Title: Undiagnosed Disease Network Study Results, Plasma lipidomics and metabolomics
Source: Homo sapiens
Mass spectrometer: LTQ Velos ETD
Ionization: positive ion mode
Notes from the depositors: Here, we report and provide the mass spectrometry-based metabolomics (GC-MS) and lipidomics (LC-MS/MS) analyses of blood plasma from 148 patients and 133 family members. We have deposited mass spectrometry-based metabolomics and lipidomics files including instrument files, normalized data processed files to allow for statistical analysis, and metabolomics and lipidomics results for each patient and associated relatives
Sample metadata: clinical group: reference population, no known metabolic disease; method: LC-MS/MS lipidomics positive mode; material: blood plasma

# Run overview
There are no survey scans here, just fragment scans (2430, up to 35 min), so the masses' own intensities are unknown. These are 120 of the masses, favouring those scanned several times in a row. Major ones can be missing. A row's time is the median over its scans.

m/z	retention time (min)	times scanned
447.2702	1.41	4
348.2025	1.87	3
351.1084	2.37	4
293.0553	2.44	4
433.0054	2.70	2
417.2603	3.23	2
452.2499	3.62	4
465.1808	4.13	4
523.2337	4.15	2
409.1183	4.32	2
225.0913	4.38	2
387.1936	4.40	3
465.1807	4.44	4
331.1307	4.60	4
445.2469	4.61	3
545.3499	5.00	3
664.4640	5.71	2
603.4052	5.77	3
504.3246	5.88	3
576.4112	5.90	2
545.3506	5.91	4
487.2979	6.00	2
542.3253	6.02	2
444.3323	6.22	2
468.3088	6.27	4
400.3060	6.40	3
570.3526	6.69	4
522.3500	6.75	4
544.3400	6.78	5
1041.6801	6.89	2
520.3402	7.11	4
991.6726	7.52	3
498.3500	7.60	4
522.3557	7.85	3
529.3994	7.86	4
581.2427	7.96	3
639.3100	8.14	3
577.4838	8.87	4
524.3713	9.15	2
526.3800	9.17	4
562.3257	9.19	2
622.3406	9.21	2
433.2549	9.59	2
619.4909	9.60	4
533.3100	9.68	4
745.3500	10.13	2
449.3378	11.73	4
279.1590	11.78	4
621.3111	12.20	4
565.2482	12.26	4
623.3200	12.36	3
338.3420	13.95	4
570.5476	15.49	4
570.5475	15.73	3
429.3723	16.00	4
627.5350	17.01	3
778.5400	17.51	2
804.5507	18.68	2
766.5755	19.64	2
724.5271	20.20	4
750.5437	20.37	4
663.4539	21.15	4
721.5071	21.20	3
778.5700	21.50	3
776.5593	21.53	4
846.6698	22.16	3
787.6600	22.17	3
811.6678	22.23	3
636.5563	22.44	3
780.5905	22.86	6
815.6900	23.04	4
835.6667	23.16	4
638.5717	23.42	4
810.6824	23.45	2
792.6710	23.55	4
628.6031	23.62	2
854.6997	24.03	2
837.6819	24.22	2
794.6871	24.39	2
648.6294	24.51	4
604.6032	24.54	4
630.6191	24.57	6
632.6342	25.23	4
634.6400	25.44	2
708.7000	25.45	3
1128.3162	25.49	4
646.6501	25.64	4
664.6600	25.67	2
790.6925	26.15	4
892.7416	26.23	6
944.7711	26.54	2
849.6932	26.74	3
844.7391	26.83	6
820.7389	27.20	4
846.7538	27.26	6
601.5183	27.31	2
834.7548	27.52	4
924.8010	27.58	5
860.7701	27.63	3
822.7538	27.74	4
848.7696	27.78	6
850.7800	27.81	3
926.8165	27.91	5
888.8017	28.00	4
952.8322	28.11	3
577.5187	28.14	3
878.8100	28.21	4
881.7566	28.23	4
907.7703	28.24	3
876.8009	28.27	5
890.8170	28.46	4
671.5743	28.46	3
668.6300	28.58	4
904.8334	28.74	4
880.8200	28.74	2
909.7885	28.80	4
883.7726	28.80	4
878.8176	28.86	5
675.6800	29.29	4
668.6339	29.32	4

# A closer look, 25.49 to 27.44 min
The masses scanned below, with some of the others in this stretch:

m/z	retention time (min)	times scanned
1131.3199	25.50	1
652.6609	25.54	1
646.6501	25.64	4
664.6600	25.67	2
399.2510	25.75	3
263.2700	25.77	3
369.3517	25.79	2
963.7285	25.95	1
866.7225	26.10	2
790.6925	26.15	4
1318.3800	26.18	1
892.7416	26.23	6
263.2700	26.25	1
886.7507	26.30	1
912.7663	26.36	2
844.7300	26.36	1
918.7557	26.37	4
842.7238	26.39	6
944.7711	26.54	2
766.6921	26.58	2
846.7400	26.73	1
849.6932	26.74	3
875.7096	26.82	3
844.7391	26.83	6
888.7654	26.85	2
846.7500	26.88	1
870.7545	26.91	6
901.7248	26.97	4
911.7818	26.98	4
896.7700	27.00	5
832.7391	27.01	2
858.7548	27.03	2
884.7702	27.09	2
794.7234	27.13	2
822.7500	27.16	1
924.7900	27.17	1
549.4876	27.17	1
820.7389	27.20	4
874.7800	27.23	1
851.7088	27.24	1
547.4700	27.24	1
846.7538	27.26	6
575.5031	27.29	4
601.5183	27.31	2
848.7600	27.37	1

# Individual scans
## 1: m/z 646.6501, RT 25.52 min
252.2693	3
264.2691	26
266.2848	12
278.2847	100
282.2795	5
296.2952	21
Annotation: The ion is C43H84NO2+. Estimated probability 0.99. Class: Sphingolipids.

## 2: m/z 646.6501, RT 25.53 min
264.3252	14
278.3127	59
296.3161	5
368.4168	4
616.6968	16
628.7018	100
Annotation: The ion is C43H84NO2+. This scan alone may not settle the call. Much of the strong signal is not assigned to this ion.

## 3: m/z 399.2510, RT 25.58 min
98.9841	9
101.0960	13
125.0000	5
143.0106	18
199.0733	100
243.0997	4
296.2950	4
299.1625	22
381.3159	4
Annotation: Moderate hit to Tri(butoxyethyl)phosphate, C(C)CCOCCOP(=O)(OCCOCCCC)OCCOCCCC; C18H39O7P as [M+H]+. The formula is firmer than the structure. Compound class: Organic phosphoric acids and derivatives.

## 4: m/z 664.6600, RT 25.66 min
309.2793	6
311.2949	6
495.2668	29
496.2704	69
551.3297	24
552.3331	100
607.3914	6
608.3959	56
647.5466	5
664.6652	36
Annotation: Best ion formula, uncertain: C43H86NO3+. Much of the strong signal is not assigned to this ion.

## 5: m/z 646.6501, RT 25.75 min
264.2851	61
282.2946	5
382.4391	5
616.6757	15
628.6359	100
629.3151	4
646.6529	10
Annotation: The ion is C43H84NO2+. This scan alone may not settle the call.

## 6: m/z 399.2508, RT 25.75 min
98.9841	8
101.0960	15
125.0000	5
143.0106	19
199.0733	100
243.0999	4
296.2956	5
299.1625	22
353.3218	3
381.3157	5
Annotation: Formula C18H39O7P, ion [M+H]+. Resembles Tri(butoxyethyl)phosphate (CCCCOCCOP(=O)(OCCOCCCC)OCCOCCCC) but not peak for peak; possibly an isomer. Belongs to Organic acids and derivatives / Organic phosphoric acids and derivatives.

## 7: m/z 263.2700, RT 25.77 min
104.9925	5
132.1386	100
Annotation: Best ion formula, uncertain: C14H35N2O2+. Estimated probability 0.74.

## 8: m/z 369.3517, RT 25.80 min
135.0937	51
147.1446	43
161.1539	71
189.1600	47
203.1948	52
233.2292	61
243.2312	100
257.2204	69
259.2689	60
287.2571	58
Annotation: Best ion formula, uncertain: C27H45+. This scan alone may not settle the call. Much of the strong signal is not assigned to this ion.

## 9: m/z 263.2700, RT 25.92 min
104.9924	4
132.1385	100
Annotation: Best ion formula, uncertain: C14H35N2O2+. Estimated probability 0.74.

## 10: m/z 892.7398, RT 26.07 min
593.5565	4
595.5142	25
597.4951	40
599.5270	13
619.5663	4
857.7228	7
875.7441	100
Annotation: Best ion formula, uncertain: C57H98NO6+.

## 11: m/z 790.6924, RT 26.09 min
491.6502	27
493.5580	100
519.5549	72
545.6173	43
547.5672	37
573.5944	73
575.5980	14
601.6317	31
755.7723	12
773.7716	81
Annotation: The ion is C49H92NO6+. This scan alone may not settle the call.

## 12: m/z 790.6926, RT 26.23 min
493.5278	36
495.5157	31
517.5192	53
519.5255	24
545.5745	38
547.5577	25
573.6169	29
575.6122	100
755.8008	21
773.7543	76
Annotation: Best ion formula, uncertain: C49H92NO6+. This scan alone may not settle the call.

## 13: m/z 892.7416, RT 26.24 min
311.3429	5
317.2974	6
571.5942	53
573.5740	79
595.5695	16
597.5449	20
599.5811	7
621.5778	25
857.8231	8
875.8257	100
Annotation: Best ion formula, uncertain: C57H98NO6+. This scan alone may not settle the call.

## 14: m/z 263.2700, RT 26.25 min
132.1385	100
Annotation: Best ion formula, uncertain: C14H35N2O2+. Estimated probability 0.74.

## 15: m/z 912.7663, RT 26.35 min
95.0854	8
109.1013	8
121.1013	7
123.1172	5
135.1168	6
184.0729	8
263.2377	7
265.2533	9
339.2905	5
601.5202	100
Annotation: Best ion formula, uncertain: C57H102NO7+.

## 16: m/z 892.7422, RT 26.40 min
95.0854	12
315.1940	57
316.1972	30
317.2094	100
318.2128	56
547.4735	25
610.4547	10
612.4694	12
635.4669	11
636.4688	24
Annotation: Best ion formula, uncertain: C57H98NO6+. This scan alone may not settle the call.

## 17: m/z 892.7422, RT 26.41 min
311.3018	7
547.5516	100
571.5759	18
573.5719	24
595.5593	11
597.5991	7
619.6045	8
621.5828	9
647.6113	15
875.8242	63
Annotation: The ion is C57H98NO6+. This scan alone may not settle the call.

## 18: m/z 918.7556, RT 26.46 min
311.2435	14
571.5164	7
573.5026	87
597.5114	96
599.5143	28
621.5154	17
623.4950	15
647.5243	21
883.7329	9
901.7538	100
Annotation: Best ion formula, uncertain: C59H100NO6+. Estimated probability 0.72.

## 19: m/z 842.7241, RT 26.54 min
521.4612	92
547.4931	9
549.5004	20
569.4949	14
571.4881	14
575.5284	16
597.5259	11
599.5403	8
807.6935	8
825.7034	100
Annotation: Best ion formula, uncertain: C53H96NO6+.

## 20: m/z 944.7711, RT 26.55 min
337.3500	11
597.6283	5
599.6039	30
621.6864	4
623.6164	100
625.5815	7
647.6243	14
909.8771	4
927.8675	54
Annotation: Best ion formula, uncertain: C61H102NO6+. This scan alone may not settle the call.

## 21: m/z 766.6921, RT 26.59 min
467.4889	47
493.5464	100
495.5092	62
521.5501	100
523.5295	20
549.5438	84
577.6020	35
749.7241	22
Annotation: The ion is C47H92NO6+. This scan alone may not settle the call.

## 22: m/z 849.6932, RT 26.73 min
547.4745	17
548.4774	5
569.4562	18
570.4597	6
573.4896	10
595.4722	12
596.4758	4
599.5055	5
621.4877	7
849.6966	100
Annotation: Best ion formula, uncertain: C53H94NaO6+.

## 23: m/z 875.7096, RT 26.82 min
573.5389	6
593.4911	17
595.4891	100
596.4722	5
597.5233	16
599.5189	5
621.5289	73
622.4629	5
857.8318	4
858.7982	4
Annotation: Best ion formula, uncertain: C55H96NaO6+. This scan alone may not settle the call.

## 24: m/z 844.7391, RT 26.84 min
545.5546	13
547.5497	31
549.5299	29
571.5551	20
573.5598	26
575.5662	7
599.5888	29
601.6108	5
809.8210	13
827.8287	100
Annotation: Best ion formula, uncertain: C53H98NO6+.

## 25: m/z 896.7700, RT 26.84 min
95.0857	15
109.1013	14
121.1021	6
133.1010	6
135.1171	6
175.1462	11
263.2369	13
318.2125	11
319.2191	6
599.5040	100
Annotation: Level 3: TG 54:6 | C57H98O6 | [M+NH4]+.

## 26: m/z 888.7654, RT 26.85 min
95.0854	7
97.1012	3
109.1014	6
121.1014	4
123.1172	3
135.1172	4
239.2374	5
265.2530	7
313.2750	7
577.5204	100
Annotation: Best ion formula, uncertain: C55H102NO7+.

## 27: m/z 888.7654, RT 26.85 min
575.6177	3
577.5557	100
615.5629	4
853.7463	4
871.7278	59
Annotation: Best ion formula, uncertain: C55H102NO7+.

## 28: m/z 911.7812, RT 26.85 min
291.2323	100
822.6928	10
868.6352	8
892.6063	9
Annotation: Best ion formula, uncertain: C57H103N2O6+. Another ion of the same compound would help confirm this. Estimated probability 0.75.

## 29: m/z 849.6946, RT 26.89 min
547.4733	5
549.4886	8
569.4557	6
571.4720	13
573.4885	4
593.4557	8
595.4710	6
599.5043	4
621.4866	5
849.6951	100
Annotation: Best ion formula, uncertain: C53H94NaO6+.

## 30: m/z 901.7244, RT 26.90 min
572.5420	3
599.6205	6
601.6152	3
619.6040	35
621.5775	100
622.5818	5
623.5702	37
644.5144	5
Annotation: Elutes with scan 25, and the two masses fit one molecule, C57H98O6, as [M+NH4]+ there and [M+Na]+ here. That would make the ion C57H98NaO6+.

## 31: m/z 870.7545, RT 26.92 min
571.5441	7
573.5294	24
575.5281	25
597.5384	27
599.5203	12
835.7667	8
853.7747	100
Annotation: The ion is C55H100NO6+. This scan alone may not settle the call. Much of the strong signal is not assigned to this ion.

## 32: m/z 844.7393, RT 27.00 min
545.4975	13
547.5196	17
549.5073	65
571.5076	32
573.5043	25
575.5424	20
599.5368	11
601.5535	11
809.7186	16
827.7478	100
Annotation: The ion is C53H98NO6+. This scan alone may not settle the call.

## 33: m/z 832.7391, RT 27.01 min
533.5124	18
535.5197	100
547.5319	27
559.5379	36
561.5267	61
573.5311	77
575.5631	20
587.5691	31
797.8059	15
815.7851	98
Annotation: The ion is C52H98NO6+. This scan alone may not settle the call.

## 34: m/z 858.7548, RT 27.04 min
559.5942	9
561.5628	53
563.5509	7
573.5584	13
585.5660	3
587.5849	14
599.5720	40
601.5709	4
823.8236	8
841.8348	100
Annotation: The ion is C54H100NO6+. This scan alone may not settle the call.

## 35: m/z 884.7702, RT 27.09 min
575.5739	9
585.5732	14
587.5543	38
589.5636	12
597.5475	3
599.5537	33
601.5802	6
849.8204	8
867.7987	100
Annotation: Best ion formula, uncertain: C56H102NO6+. This scan alone may not settle the call. Much of the strong signal is not assigned to this ion.

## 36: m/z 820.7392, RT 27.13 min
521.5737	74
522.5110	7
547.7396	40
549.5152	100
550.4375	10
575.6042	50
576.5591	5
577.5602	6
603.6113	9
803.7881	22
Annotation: Best ion formula, uncertain: C51H98NO6+.

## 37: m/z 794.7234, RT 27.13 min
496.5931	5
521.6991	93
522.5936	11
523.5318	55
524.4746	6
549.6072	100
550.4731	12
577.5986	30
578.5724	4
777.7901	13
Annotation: Best ion formula, uncertain: C49H96NO6+. This scan alone may not settle the call.

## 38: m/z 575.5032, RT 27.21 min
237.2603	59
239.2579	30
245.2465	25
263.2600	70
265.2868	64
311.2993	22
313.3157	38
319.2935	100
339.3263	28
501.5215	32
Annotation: The ion is C37H67O4+. This scan alone may not settle the call.

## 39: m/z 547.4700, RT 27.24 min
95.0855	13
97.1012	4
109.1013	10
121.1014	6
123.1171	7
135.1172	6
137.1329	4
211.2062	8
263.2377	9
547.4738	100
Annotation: Ion C35H63O4+, likely [M+H-H2O]+ of C35H64O5; structure open. Estimated probability 0.91. Class: Glycerolipids.

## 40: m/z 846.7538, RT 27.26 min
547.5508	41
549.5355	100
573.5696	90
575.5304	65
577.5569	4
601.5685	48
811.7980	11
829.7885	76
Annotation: Best ion formula, uncertain: C53H100NO6+. This scan alone may not settle the call.

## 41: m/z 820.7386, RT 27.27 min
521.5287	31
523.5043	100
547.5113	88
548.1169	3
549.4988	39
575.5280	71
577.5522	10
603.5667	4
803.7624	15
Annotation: The ion is C51H98NO6+. Estimated probability 0.98. Class: Glycerolipids. This scan alone may not settle the call.

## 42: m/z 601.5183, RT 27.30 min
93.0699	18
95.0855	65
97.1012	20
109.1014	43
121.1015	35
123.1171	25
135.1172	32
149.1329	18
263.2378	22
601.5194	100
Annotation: Ion C39H69O4+, likely [M+H-H2O]+ of C39H70O5; structure open. Estimated probability 0.85.

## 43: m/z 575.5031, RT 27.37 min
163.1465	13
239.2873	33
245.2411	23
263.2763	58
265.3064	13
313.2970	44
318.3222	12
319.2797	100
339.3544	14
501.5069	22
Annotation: The ion is C37H67O4+. This scan alone may not settle the call.

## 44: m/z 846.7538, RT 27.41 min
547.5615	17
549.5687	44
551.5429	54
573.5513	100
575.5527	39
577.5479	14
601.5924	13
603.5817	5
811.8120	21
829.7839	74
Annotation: Best ion formula, uncertain: C53H100NO6+.

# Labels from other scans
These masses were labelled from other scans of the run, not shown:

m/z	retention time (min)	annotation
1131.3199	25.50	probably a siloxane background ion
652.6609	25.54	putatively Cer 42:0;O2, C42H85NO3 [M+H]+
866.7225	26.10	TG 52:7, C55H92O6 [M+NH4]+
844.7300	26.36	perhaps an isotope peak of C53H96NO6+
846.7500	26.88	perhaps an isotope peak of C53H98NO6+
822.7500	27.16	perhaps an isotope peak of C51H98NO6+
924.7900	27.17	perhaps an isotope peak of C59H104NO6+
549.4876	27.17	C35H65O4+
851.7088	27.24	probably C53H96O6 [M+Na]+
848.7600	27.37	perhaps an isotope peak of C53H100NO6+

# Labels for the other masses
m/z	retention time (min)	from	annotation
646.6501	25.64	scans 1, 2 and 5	C43H84NO2+
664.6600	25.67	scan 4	tentatively C43H86NO3+ (the spectrum may be mixed)
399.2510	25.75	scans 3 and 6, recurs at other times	tentatively Tri(butoxyethyl)phosphate or an isomer, C18H39O7P [M+H]+, usually a lab contaminant (perhaps background, or a peak's tail)
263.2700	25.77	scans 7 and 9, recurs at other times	tentatively C14H35N2O2+ (perhaps background, or a peak's tail)
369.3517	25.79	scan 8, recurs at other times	tentatively C27H45+ (the spectrum may be mixed) (perhaps background, or a peak's tail)
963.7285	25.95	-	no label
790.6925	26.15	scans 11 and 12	probably C49H92NO6+
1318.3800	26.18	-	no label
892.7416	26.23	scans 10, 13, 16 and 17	tentatively C57H98NO6+
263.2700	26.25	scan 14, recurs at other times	tentatively C14H35N2O2+ (perhaps background, or a peak's tail)
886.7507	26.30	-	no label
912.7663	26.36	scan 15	tentatively C57H102NO7+
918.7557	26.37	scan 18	tentatively C59H100NO6+
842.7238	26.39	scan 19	tentatively C53H96NO6+
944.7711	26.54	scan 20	tentatively C61H102NO6+
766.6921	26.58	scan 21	probably C47H92NO6+
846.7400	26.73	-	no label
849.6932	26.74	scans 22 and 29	tentatively C53H94NaO6+
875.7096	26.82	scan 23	tentatively C55H96NaO6+
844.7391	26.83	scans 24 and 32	tentatively C53H98NO6+
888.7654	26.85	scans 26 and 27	tentatively C55H102NO7+
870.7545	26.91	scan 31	probably C55H100NO6+ (the spectrum may be mixed)
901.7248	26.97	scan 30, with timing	probably [M+Na]+ of the molecule that gives 896.7700 (TG 54:6)
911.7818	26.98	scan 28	tentatively C57H103N2O6+
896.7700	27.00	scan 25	TG 54:6, C57H98O6 [M+NH4]+
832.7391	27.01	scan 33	probably C52H98NO6+
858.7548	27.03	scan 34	probably C54H100NO6+
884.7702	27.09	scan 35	tentatively C56H102NO6+ (the spectrum may be mixed)
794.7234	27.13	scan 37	tentatively C49H96NO6+
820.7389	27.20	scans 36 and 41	tentatively C51H98NO6+
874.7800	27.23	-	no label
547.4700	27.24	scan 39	probably C35H64O5 [M+H-H2O]+
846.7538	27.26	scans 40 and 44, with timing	probably [M+NH4]+ of the molecule that gives 851.7088 (C53H96O6)
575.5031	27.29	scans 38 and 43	probably C37H67O4+
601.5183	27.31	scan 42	probably C39H70O5 [M+H-H2O]+

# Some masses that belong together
- At 27.00 min, 2 masses probably come from one molecule, TG 54:6 (C57H98O6): 896.7700 [M+NH4]+ and 901.7248 [M+Na]+.
- At 27.24 min, 2 masses probably come from one molecule, C53H96O6: 851.7088 [M+Na]+ and 846.7538 [M+NH4]+.